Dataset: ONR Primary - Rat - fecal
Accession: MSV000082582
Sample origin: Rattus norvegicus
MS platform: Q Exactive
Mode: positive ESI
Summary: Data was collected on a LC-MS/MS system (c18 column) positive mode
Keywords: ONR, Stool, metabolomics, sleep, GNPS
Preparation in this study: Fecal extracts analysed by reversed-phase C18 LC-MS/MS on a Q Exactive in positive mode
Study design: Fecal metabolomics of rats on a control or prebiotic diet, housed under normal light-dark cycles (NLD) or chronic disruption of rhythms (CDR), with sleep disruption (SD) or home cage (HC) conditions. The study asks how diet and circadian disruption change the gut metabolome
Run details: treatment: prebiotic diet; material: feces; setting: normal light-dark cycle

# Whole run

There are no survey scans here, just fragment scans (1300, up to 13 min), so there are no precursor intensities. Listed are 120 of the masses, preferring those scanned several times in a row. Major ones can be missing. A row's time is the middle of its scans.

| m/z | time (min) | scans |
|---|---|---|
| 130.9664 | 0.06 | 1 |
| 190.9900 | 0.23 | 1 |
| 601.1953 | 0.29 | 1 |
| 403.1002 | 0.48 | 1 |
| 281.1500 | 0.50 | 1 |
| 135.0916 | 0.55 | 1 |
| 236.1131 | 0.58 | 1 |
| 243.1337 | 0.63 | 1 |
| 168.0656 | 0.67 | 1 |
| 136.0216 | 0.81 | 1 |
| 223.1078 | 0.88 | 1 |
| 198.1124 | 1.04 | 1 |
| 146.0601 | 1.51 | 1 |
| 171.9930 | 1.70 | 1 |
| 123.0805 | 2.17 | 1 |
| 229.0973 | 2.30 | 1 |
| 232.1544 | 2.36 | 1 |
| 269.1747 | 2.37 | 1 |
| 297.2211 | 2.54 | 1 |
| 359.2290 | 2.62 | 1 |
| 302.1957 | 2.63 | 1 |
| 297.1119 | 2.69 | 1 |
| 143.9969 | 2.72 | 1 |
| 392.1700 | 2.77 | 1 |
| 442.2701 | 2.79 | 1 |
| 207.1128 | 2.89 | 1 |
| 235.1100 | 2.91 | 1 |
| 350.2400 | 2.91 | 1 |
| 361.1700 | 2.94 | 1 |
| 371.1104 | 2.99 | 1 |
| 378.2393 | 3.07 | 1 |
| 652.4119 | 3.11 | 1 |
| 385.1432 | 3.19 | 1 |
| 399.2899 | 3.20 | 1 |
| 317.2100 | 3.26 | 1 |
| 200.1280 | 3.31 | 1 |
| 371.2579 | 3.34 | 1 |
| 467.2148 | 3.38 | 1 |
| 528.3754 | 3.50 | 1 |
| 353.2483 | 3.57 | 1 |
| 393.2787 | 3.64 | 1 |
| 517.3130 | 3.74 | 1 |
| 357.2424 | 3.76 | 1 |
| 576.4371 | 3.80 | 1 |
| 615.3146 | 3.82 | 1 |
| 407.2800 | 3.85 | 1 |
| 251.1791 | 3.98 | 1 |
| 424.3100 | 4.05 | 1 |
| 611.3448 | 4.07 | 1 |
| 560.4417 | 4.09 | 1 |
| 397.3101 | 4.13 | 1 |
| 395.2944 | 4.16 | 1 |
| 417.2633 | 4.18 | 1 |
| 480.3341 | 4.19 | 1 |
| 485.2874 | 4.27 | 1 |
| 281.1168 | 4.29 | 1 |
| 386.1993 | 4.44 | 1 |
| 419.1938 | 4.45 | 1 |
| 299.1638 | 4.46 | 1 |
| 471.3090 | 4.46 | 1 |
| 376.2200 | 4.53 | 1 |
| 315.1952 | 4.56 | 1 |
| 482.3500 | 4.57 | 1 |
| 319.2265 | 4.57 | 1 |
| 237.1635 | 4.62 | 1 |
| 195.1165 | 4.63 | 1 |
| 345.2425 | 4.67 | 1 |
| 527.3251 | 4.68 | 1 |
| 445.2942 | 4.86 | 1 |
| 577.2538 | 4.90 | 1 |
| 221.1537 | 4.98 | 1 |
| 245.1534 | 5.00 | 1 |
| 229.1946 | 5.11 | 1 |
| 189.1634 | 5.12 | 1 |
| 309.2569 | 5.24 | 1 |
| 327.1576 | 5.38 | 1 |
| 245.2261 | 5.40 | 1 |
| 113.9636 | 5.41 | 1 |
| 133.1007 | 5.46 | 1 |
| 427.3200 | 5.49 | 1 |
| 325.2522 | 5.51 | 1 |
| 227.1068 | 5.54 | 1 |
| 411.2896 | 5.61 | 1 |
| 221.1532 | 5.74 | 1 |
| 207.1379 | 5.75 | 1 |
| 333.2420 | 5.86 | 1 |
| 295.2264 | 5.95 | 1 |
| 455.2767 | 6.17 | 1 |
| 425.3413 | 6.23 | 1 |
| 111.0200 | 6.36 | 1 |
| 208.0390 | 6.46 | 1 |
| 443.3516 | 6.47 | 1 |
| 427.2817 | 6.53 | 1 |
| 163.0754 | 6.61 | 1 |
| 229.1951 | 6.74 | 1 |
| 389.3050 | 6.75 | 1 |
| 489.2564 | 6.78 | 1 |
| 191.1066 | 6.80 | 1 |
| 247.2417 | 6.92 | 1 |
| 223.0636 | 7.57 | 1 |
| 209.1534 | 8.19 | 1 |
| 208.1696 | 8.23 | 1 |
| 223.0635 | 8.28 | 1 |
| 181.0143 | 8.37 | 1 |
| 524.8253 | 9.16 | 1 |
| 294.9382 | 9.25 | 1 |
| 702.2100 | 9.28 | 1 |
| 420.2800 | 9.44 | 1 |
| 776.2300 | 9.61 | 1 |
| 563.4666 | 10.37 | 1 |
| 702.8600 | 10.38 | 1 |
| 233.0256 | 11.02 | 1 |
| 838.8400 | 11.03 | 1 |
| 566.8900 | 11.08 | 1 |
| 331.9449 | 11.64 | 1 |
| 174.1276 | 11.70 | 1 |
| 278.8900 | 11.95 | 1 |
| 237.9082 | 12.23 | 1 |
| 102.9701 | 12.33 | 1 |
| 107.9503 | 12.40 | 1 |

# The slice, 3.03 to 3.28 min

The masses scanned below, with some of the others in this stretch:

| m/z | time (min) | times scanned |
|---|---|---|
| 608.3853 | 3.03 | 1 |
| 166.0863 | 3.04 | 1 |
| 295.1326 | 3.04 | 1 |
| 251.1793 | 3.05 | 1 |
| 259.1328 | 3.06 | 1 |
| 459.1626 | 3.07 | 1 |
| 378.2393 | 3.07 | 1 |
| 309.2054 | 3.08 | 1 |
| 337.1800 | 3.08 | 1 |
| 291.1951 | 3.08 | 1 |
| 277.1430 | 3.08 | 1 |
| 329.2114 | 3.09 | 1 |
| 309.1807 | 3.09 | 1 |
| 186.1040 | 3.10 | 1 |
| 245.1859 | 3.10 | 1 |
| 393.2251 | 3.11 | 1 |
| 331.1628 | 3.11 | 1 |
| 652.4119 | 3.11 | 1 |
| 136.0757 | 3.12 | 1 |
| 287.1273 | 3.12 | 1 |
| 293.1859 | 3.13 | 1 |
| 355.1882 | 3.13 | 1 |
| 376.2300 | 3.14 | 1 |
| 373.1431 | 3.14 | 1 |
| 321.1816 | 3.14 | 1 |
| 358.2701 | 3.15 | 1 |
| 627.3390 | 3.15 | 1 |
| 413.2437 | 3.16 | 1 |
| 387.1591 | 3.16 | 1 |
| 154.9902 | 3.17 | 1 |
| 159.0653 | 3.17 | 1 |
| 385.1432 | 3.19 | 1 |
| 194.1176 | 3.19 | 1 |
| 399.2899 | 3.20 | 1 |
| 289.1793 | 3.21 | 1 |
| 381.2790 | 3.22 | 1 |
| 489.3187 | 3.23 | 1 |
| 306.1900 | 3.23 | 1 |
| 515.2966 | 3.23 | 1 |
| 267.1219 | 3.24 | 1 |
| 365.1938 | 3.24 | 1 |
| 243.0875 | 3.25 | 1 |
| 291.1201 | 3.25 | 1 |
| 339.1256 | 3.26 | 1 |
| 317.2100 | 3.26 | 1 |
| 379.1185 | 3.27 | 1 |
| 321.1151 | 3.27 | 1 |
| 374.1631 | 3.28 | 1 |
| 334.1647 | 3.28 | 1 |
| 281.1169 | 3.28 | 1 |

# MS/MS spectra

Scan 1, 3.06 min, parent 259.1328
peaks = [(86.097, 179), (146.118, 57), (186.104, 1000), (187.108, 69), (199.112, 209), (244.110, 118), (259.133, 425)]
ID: The ion is best explained as C16H19O3+.

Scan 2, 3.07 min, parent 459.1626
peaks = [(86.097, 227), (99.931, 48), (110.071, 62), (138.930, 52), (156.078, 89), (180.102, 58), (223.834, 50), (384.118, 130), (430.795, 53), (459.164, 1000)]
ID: Fragments with one fitting formula: 110.071 C5H8N3+, 86.097 C5H12N+.

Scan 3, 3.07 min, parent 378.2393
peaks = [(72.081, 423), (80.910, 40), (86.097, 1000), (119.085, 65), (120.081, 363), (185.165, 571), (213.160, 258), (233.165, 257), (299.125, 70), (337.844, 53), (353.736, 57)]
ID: Assigned ions: 233.165 C14H21N2O+, 213.160 C11H21N2O2+, 185.165 C10H21N2O+, 120.081 C8H10N+, 86.097 C5H12N+, 72.081 C4H10N+. Likely formula C20H31N3O4 ([M+H]+, ion C20H32N3O4+). Confidence 0.97. Likely class: Polypeptides.
Candidates for C20H31N3O4 [M+H]+, with the chance of each: 44% Ile-Val-Phe, CCC(C)C(N)C(=O)NC(C(=O)NC(Cc1ccccc1)C(=O)O)C(C)C | 4% Leu-Val-Phe, CC(C)CC(N)C(=O)NC(C(=O)NC(Cc1ccccc1)C(=O)O)C(C)C | 3% Val-Ile-Phe, CCC(C)C(NC(=O)C(N)C(C)C)C(=O)NC(Cc1ccccc1)C(=O)O | 49% not listed

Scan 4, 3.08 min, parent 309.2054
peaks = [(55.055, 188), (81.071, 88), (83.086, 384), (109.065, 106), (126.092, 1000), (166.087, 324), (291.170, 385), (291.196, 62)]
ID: Composition C18H29O4+; not identified further. This scan alone may not settle the call. Some main peaks are unassigned, so the spectrum may be mixed.

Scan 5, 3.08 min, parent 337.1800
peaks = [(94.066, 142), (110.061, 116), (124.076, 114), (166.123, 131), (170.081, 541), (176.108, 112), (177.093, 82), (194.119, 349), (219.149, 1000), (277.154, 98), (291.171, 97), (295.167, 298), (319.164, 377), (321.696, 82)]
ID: Fragments with one fitting formula: 166.123 C10H16NO+, 124.076 C7H10NO+, 110.061 C6H8NO+, 94.066 C6H8N+.

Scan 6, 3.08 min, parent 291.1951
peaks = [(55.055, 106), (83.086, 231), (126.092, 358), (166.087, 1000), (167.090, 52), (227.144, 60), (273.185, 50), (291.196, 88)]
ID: Composition C18H27O3+; not identified further. This ion alone may not settle the call. Some main peaks are unassigned, so the spectrum may be mixed.

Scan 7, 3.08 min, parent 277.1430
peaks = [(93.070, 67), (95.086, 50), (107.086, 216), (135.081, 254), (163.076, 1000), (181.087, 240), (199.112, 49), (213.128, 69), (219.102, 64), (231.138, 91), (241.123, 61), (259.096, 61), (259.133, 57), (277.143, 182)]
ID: Composition C16H21O4+; not identified further. Confidence 1.00.
Candidates for C16H20O4 [M+H]+, with the chance of each: 15% CC1=C(C)C(=O)C(CCC2(C)CCC(=O)O2)=C(C)C1=O | 9% CC(=CCC1=C(C)C(=O)C(C)=C(C)C1=O)CCC(=O)O | 76% not listed

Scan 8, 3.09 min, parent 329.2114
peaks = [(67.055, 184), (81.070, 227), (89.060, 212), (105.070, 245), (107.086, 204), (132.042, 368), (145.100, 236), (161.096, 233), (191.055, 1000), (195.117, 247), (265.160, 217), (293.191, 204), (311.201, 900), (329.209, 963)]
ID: Mass differences fit H2O to 311.201, 2 H2O to 293.191. Likely formula C21H28O3 ([M+H]+, ion C21H29O3+). Confidence 0.83.
Candidates for C21H28O3 [M+H]+, with the chance of each: 36% Segesterone, C=C1CC2C3CCC4=CC(=O)CCC4C3CCC2(C)C1(O)C(C)=O | 22% CC12CCC3C4CCC(=O)C=C4CCC3C1CCC21CCC(=O)O1 | 5% CC12CCC3C4=C(CCC3C1CCC21CCC(=O)O1)CC(=O)CC4 | 37% not listed

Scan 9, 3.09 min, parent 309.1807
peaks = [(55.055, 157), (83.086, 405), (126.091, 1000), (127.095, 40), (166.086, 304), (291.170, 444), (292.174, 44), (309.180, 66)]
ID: Peaks explained: 291.170 C16H23N2O3+, 126.091 C7H12NO+. Ion C16H25N2O4+; neutral C16H24N2O4, RDBE 6; structure open.

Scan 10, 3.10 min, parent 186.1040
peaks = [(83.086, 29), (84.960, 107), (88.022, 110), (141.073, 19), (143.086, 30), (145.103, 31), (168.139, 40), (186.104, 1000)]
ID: Fragments with one fitting formula: 143.086 C11H11+, 83.086 C6H11+.

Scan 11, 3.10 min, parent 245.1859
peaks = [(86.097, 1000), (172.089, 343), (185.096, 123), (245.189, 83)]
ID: Likely formula C12H24N2O3 ([M+H]+, ion C12H25N2O3+). Confidence 0.90. Likely class: Carboxylic acids and derivatives. This scan alone may not settle the call.

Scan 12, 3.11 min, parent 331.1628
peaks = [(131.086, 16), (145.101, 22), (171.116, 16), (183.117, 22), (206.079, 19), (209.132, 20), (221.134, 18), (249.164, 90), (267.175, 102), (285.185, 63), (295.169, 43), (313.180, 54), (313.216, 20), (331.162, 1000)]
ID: Best ion formula, uncertain: C16H24N2NaO4+. This scan alone may not settle the call.

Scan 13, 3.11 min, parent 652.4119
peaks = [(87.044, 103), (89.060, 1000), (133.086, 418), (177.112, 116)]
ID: Peaks explained: 133.086 C6H13O3+, 89.060 C4H9O2+. Likely HO-PEG14-OH, OCCOCCOCCOCCOCCOCCOCCOCCOCCOCCOCCOCCOCCOCCO (C28H58O15, [M+NH4]+). Confidence 0.85. Likely class: Organooxygen compounds.
Candidates for C28H58O15 [M+NH4]+, with the chance of each: 85% HO-PEG14-OH, OCCOCCOCCOCCOCCOCCOCCOCCOCCOCCOCCOCCOCCOCCO | 15% not listed

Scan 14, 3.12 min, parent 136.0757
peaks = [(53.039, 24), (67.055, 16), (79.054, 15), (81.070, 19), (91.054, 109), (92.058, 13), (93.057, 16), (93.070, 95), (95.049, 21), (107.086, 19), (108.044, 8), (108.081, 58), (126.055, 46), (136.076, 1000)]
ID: Assigned product ions: 108.081 C7H10N+, 95.049 C6H7O+, 93.070 C7H9+, 91.054 C7H7+, 81.070 C6H9+, 53.039 C4H5+. Composition C8H10NO+; not identified further. Confidence 1.00.

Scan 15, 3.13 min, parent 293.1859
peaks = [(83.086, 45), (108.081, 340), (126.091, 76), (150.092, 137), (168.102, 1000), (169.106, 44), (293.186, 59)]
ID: Composition C16H25N2O3+; not identified further. Confidence 0.98.

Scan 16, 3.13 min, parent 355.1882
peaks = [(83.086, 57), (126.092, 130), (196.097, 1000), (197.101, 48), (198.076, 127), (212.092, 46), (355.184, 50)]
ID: Fragments with one fitting formula: 126.092 C7H12NO+, 83.086 C6H11+.

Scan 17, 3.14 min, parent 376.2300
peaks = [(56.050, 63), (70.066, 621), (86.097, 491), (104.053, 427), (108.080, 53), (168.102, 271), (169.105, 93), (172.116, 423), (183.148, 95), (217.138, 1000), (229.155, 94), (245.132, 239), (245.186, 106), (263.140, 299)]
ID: Fragments with one fitting formula: 108.080 C7H10N+, 86.097 C5H12N+, 70.066 C4H8N+, 56.050 C3H6N+.

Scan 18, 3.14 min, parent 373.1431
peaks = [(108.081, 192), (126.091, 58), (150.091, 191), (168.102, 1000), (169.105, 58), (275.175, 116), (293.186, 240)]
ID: Mass differences fit SO3 to 293.186. Fragments with one fitting formula: 150.091 C9H12NO+, 126.091 C7H12NO+, 108.081 C7H10N+. Ranked ion formulas (unconfirmed): C16H25N2O6S+, score 0.46.

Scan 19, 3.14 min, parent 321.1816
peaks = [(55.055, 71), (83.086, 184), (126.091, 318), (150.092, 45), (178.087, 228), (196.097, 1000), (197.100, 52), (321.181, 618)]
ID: Best ion formula, uncertain: C17H25N2O4+. Confidence 0.81.

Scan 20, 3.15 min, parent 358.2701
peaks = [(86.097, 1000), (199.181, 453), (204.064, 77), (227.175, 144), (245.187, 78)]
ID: Assigned product ions: 245.187 C12H25N2O3+, 227.175 C12H23N2O2+, 199.181 C11H23N2O+, 86.097 C5H12N+. Likely formula C18H35N3O4 ([M+H]+, ion C18H36N3O4+). Confidence 0.97.
Candidates for C18H35N3O4 [M+H]+, with the chance of each: 15% Leu-leu-leu, CC(C)CC(N)C(=O)NC(CC(C)C)C(=O)NC(CC(C)C)C(=O)O | 4% Ile-Ile-Ile, CCC(C)C(N)C(=O)NC(C(=O)NC(C(=O)O)C(C)CC)C(C)CC | 81% not listed

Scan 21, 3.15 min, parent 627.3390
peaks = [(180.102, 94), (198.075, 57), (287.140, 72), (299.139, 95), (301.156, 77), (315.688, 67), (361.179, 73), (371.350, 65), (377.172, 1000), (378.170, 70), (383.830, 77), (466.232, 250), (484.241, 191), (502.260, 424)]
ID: Fragment formulas: 502.260 C31H36NO5+, 377.172 C19H25N2O6+. Best ion formula, uncertain: C33H47N4O8+. Confidence 0.63.

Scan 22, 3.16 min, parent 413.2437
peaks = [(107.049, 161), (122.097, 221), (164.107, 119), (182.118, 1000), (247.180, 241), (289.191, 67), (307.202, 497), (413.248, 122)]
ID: Best ion formula, uncertain: C24H33N2O4+. Confidence 0.79.

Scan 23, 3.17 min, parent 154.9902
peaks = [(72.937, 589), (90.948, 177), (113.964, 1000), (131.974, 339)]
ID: Likely inorganic or metal-containing ion. Confidence 0.80.

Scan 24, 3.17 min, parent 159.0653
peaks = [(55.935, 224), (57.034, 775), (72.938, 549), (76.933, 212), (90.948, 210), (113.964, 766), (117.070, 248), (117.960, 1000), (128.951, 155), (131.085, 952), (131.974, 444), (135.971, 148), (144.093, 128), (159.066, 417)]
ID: Best ion formula, uncertain: C7H11O4+. This scan alone may not settle the call.

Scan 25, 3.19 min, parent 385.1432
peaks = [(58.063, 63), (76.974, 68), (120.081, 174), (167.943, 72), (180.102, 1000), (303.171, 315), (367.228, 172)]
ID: Best ion formula, uncertain: C17H25N2O6S+. This scan alone may not settle the call. Confidence 0.84.

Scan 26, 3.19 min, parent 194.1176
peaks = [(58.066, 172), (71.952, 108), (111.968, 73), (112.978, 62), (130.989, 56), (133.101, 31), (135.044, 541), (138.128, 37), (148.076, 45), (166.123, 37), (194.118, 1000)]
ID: Mass differences fit C3H9N to 135.044. Likely formula C11H16NO2 ([M]+, ion C11H16NO2+). Confidence 0.79.
Candidates for C11H16NO2 [M]+, with the chance of each: 48% (4-carboxyphenyl)methyl-trimethylazanium, C[N+](C)(C)Cc1ccc(C(=O)O)cc1 | 3% (3-carboxyphenyl)methyl-trimethylazanium, C[N+](C)(C)Cc1cccc(C(=O)O)c1 | 49% not listed

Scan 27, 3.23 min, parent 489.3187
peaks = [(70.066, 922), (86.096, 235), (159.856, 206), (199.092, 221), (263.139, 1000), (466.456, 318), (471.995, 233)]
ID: Fragments with one fitting formula: 86.096 C5H12N+, 70.066 C4H8N+.

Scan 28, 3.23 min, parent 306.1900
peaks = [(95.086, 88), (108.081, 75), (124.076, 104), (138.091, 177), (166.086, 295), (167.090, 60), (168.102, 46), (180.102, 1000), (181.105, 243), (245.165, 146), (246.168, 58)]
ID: Fragments with one fitting formula: 138.091 C8H12NO+, 124.076 C7H10NO+, 108.081 C7H10N+, 95.086 C7H11+.

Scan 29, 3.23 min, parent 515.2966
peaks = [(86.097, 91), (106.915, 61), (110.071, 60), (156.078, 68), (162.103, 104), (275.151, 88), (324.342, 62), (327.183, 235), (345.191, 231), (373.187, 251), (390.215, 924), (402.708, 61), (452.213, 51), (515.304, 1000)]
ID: Fragments with one fitting formula: 162.103 C9H12N3+, 110.071 C5H8N3+, 86.097 C5H12N+.

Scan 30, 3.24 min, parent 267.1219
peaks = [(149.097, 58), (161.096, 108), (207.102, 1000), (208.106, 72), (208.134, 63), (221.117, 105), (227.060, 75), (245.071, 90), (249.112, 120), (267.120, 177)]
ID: Mass differences fit H2O to 249.112, CH2O2 to 221.117, C2H4O2 to 207.102. Likely formula C14H18O5 ([M+H]+, ion C14H19O5+). Confidence 0.90.
Candidates for C14H18O5 [M+H]+, with the chance of each: 17% Cc1c(C=CCCC(=O)O)oc(CCC(=O)O)c1C (in silico) | 83% not listed

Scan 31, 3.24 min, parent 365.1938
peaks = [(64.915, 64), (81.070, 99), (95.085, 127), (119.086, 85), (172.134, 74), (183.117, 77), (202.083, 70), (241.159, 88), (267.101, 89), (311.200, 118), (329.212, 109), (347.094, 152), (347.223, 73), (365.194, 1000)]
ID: Best ion formula, uncertain: C20H29O6+. This scan alone may not settle the call. Confidence 0.79.
Candidates for C20H28O6 [M+H]+, with the chance of each: 8% CCC12CCC3C(C(=O)CC4(O)CCCCC34C(=O)O)C1(O)CCC2=O | 4% CC1COC2C1C13OC4OCCC45C(C(C)(C)C)CC(OC1=O)C35C2O | 3% CC1COC2CC34C5CC(C(C)(C)C)C36CCOC6OC4(C(=O)O5)C12O | 85% not listed

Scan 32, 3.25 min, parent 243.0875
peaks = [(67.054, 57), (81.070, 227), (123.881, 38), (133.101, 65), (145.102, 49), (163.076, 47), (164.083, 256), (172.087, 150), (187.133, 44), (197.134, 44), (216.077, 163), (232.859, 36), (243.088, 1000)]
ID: Mass differences fit HCN to 216.077. Fragment formulas: 216.077 C11H10N3O2+, 172.087 C10H10N3+, 67.054 C5H7+. Best ion formula, uncertain: C12H11N4O2+.

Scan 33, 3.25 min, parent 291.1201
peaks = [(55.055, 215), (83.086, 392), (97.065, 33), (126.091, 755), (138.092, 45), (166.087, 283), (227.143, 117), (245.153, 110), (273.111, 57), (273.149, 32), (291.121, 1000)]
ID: Best ion formula, uncertain: C11H19N2O7+. The call may need more than this one scan. Confidence 0.62.
Candidates, with the chance of each: 13% Chrysopine, NC(=O)CCC1NCC2(OCC(O)C(O)C2O)OC1=O as [M+H]+ | 12% NC(=O)CCC(NCC(=O)C(O)C(O)C(O)CO)C(=O)O as [M+H-H2O]+ | 75% not listed

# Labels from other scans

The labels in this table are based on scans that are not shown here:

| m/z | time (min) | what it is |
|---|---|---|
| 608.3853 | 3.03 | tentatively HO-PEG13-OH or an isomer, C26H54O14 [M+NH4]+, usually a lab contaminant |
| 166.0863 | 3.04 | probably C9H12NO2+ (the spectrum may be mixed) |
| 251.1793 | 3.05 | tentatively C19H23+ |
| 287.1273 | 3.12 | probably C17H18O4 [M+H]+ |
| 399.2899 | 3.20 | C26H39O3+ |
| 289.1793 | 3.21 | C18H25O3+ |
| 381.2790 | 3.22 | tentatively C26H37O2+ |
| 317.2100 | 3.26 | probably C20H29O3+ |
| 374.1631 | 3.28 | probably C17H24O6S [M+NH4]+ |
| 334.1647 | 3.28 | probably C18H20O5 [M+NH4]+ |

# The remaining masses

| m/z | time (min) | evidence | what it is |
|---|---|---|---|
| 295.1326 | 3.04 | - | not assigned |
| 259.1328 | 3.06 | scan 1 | C16H19O3+ |
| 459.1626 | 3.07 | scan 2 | not assigned |
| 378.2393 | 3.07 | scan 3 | probably C20H31N3O4 [M+H]+ |
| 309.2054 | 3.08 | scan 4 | probably C18H29O4+ (the spectrum may be mixed) |
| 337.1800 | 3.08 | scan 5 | not assigned |
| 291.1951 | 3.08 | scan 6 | probably C18H27O3+ (the spectrum may be mixed) |
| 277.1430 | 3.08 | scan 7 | C16H21O4+ |
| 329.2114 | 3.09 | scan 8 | probably C21H28O3 [M+H]+ |
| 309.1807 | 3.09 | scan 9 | C16H25N2O4+ |
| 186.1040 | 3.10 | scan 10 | not assigned |
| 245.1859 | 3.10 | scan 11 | probably C12H24N2O3 [M+H]+ |
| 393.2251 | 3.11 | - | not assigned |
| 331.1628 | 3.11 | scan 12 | tentatively C16H24N2NaO4+ |
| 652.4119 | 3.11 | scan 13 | likely HO-PEG14-OH, C28H58O15 [M+NH4]+, usually a lab contaminant |
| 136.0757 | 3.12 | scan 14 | C8H10NO+ |
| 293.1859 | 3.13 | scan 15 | C16H25N2O3+ |
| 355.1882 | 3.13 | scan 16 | not assigned |
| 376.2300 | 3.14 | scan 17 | not assigned |
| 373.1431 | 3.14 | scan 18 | not assigned |
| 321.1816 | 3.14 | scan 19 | tentatively C17H25N2O4+ |
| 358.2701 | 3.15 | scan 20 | probably C18H35N3O4 [M+H]+ |
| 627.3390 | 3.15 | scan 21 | tentatively C33H47N4O8+ |
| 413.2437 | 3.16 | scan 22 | tentatively C24H33N2O4+ |
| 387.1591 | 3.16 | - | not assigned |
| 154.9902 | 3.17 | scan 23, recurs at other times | probably an inorganic or metal-containing ion (perhaps background, or a peak's tail) |
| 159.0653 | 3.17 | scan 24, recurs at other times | tentatively C7H11O4+ (perhaps background, or a peak's tail) |
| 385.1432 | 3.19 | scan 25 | tentatively C17H25N2O6S+ |
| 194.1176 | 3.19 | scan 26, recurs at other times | probably C11H16NO2 [M]+ (perhaps background, or a peak's tail) |
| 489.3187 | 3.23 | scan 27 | not assigned |
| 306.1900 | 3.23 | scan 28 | not assigned |
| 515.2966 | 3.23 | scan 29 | not assigned |
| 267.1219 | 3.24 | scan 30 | probably C14H18O5 [M+H]+ |
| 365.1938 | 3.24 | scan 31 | tentatively C20H29O6+ |
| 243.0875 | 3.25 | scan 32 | tentatively C12H11N4O2+ |
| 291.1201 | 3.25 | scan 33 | tentatively C11H19N2O7+ |
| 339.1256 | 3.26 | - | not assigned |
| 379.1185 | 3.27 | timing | probably [M+Na]+ of the molecule that gives 374.1631 (C17H24O6S) |
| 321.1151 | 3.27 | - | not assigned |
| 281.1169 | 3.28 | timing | probably [M+H-2H2O]+ of the molecule that gives 334.1647 (C18H20O5) |

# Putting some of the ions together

- At 3.28 min, 2 masses probably come from one molecule, C17H24O6S: 374.1631 [M+NH4]+ and 379.1185 [M+Na]+.
- At 3.28 min, 2 masses probably come from one molecule, C18H20O5: 334.1647 [M+NH4]+ and 281.1169 [M+H-2H2O]+.